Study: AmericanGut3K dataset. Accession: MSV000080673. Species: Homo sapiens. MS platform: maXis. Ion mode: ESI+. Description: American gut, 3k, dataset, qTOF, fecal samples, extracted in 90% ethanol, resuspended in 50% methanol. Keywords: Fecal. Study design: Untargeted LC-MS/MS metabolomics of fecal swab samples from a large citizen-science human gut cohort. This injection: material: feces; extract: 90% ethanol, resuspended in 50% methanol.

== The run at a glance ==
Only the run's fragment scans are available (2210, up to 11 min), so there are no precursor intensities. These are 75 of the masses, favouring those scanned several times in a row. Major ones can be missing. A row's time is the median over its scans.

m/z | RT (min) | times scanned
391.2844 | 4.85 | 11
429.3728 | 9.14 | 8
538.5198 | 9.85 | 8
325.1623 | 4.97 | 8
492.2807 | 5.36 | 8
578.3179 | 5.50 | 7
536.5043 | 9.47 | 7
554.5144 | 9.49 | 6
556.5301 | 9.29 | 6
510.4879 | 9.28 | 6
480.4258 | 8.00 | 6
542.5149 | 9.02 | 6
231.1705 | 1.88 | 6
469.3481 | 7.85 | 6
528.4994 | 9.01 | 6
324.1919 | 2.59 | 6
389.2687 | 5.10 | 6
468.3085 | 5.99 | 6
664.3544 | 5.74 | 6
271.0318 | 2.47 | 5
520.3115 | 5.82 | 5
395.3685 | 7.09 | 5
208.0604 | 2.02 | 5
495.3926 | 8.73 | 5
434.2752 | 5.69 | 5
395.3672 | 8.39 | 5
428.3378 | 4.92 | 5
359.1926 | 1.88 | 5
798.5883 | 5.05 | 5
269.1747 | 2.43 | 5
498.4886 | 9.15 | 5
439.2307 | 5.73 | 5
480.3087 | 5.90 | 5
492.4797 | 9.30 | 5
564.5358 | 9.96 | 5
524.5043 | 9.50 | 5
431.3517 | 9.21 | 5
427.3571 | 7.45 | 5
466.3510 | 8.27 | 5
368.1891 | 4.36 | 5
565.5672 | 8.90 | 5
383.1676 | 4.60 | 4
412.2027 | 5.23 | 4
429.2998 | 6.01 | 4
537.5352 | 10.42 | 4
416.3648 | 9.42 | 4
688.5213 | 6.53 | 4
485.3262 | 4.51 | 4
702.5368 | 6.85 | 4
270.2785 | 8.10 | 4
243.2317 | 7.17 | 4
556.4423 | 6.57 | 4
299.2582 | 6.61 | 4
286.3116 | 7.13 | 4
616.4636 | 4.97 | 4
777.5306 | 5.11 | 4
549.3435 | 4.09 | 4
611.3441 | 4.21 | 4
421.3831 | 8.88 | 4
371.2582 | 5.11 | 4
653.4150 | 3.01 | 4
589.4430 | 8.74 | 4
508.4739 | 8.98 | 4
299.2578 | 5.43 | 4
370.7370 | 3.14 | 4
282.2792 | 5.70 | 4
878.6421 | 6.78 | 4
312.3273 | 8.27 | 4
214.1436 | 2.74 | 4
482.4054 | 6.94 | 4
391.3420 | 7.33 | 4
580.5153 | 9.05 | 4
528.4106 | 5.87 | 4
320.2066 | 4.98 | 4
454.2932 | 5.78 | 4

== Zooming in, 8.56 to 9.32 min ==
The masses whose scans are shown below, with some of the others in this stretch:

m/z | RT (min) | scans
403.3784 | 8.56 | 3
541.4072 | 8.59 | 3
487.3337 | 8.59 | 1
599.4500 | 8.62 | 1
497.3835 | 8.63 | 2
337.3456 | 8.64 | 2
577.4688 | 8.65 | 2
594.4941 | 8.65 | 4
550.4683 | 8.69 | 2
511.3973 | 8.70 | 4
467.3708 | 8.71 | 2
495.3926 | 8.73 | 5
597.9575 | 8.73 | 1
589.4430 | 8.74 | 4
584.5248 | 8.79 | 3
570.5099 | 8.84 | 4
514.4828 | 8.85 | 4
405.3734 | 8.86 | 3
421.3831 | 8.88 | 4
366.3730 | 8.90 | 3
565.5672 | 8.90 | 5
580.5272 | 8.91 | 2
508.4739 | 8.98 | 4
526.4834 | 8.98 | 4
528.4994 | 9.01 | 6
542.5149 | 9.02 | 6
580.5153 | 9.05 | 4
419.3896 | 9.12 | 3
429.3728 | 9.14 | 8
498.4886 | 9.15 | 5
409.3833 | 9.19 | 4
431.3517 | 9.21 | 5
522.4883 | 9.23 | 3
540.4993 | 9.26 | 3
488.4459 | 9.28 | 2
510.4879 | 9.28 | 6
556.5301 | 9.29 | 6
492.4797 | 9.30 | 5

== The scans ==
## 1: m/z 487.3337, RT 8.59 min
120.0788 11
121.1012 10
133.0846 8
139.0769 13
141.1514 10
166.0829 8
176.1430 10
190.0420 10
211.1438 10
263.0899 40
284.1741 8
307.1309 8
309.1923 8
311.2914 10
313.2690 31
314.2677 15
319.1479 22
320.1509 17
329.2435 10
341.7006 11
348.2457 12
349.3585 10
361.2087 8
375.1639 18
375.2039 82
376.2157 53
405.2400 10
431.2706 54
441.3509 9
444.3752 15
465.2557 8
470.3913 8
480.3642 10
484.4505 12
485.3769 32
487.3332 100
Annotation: The ion is C30H48O3P+. This scan alone may not settle the call.

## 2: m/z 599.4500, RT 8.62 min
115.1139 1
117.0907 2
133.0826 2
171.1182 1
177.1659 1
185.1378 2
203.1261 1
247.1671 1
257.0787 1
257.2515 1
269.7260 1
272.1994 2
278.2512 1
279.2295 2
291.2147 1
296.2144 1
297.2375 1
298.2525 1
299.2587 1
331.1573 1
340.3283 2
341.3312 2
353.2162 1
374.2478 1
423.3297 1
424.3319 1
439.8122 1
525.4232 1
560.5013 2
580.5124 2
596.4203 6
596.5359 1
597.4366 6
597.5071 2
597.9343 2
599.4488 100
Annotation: Best ion formula, uncertain: C34H63O8+. This scan alone may not settle the call.

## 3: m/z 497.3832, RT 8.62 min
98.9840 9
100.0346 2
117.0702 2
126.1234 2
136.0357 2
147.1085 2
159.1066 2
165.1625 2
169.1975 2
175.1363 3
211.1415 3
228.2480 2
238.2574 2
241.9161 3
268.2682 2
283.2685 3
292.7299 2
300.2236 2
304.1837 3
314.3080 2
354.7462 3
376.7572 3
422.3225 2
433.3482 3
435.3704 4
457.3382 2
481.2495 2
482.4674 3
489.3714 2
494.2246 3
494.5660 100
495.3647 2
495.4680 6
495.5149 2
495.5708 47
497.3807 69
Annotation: Best ion formula, uncertain: C29H53O6+. Another ion of the same compound would help confirm this. Some main peaks are unassigned, so the spectrum may be mixed.

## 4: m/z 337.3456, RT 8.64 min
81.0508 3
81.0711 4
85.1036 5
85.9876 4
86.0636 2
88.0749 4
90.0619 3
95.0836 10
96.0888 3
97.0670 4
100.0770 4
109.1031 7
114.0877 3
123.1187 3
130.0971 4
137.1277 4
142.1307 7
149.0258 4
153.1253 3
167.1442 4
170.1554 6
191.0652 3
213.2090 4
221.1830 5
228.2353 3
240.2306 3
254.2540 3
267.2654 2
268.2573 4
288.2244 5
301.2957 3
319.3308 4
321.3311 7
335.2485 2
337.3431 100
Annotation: Small ions: 130.0971 C5H12N3O+, 88.0749 C4H10NO+. No confident formula. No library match.

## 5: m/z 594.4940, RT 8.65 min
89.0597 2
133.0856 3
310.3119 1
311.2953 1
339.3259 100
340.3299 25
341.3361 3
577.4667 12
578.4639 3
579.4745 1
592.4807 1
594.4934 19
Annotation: Likely formula C32H64O8 ([M+NH4]+, ion C32H68NO8+). Some main peaks are unassigned, so the spectrum may be mixed.

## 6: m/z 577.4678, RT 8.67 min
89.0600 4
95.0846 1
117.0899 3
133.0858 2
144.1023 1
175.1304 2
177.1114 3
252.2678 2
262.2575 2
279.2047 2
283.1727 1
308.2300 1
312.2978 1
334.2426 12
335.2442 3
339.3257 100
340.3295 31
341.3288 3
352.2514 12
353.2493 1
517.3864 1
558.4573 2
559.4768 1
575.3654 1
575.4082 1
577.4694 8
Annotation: Appears at about the same time as scan 5, and the two masses fit one molecule, C32H64O8, as [M+NH4]+ there and [M+H]+ here. The ion is then C32H65O8+.
Possible structures for C32H64O8 [M+H]+ (probability):
0.17 CCCCCCCCCCCCCCCCCC(=O)OCCCCOCCOCCOCCOCCOCCO
0.03 CCCCCCCCC=CCCCCCCCCOCCOCCOCCOCCOCCOCCOCCO
0.80 none of these
Peaks:
339.3257 C22H43O2+
577.4694 C32H65O8+ (precursor)

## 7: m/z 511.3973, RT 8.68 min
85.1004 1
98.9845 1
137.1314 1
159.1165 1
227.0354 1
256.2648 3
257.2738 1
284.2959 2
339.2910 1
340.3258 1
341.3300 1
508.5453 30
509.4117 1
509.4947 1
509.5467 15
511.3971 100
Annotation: Best ion formula, uncertain: C28H56NaO6+. This scan alone may not settle the call.

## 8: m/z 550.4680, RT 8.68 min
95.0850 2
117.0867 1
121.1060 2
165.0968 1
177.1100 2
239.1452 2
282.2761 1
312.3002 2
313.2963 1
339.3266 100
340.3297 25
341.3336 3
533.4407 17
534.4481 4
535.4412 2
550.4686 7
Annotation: Likely formula C30H60O7 ([M+NH4]+, ion C30H64NO7+). Some main peaks are unassigned, so the spectrum may be mixed.

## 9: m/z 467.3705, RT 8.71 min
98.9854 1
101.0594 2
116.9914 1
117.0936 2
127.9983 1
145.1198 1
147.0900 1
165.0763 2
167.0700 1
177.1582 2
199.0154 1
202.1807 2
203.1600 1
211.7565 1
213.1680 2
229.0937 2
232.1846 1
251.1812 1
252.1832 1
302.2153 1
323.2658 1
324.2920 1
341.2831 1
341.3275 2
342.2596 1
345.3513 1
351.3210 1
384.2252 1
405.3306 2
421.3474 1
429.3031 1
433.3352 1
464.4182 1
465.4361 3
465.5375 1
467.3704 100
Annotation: Best ion formula, uncertain: C26H52NaO5+. Another ion of the same compound would help confirm this.

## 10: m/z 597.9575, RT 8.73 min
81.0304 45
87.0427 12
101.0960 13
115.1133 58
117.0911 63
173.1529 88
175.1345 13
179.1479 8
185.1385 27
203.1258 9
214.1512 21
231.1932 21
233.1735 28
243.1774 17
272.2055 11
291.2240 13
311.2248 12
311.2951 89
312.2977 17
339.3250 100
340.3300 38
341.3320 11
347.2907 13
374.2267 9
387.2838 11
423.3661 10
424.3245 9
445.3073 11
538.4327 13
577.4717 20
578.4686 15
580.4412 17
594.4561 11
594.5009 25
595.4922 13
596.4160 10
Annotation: Small ions: 173.1529 C10H21O2+, 117.0911 C6H13O2+, 101.0960 C6H13O+. No confident formula. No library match.

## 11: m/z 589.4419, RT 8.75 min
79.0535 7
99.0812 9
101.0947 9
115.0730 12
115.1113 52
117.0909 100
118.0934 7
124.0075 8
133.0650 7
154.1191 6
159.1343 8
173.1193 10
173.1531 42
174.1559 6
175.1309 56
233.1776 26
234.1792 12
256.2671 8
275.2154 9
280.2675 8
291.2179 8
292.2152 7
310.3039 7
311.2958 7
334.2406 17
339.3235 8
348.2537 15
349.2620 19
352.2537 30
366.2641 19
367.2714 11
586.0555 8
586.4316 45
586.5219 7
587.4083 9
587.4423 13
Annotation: Small ions: 173.1531 C10H21O2+, 117.0909 C6H13O2+, 115.1113 C7H15O+, 79.0535 C6H7+. No confident formula. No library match.

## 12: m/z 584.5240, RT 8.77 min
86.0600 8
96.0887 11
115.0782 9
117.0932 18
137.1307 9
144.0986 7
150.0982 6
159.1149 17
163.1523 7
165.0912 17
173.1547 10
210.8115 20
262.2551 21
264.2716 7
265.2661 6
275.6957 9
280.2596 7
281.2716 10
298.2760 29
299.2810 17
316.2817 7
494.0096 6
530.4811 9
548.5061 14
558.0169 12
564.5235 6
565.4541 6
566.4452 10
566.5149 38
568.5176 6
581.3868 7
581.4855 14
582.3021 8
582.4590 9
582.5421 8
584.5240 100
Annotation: Best ion formula, uncertain: C35H70NO5+.

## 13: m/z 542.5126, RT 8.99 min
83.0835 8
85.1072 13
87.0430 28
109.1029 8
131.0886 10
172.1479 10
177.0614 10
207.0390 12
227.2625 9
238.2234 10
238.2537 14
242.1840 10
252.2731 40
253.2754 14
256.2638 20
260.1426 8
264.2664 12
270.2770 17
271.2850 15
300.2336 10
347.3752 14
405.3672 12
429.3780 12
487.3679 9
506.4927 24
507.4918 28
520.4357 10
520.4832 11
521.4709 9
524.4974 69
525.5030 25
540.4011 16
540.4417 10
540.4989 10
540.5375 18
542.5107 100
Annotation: Best ion formula, uncertain: C33H68NO4+.

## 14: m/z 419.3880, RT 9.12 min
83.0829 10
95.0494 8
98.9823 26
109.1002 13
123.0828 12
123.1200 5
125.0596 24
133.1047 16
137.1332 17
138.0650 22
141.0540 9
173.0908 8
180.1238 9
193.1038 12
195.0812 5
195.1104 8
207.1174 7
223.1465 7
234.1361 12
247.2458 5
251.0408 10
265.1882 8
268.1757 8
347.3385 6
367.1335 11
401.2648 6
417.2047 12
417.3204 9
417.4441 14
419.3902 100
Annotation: Small ions: 141.0540 C7H9O3+, 125.0596 C7H9O2+, 95.0494 C6H7O+. No confident formula. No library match.

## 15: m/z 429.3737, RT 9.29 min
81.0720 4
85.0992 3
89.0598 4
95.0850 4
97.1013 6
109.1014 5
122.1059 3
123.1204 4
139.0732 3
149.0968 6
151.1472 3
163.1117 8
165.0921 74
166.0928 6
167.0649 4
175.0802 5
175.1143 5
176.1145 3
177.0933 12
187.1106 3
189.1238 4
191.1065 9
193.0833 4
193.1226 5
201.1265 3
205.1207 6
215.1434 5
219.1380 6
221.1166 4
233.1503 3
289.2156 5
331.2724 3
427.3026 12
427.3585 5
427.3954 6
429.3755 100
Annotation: Small ions: 163.1117 C11H15O+, 109.1014 C8H13+, 97.1013 C7H13+, 95.0850 C7H11+. No confident formula. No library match.

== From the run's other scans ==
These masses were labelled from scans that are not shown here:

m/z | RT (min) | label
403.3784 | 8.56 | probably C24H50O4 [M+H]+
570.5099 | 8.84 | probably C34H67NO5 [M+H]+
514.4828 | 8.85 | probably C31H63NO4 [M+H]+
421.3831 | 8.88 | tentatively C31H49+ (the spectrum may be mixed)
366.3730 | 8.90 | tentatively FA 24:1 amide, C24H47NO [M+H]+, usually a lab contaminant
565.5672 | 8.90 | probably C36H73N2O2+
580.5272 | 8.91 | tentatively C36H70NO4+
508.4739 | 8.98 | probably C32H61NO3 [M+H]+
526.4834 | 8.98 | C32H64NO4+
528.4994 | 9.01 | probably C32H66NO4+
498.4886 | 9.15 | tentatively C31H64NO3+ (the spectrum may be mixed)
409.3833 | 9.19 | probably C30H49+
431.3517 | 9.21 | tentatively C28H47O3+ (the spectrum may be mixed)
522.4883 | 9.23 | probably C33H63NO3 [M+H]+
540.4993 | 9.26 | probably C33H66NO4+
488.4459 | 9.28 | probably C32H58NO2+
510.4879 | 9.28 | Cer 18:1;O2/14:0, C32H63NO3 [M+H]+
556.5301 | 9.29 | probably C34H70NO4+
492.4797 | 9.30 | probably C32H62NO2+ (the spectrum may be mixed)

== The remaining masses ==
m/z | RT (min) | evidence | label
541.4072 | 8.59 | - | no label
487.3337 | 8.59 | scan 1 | probably C30H48O3P+
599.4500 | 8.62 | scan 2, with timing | tentatively C34H63O8+, though it may just be [M+Na]+ of the molecule that gives 594.4941 (C32H64O8)
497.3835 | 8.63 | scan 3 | tentatively C29H53O6+ (the spectrum may be mixed)
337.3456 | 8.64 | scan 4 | no label
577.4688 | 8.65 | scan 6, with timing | probably [M+H]+ of the molecule that gives 594.4941 (C32H64O8)
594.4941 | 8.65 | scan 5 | probably C32H64O8 [M+NH4]+ (the spectrum may be mixed)
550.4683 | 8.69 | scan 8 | probably C30H60O7 [M+NH4]+ (the spectrum may be mixed)
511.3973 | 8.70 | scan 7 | tentatively C28H56NaO6+
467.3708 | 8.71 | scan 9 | tentatively C26H52NaO5+
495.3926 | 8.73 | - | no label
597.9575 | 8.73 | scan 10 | no label
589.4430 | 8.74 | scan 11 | no label
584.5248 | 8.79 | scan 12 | tentatively C35H70NO5+
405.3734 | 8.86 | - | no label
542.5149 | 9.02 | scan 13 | tentatively C33H68NO4+
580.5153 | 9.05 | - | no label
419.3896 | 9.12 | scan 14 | no label
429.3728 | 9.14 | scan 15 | no label

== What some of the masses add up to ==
- At 8.65 min, 2 masses probably come from one molecule, C32H64O8: 594.4941 [M+NH4]+ and 577.4688 [M+H]+.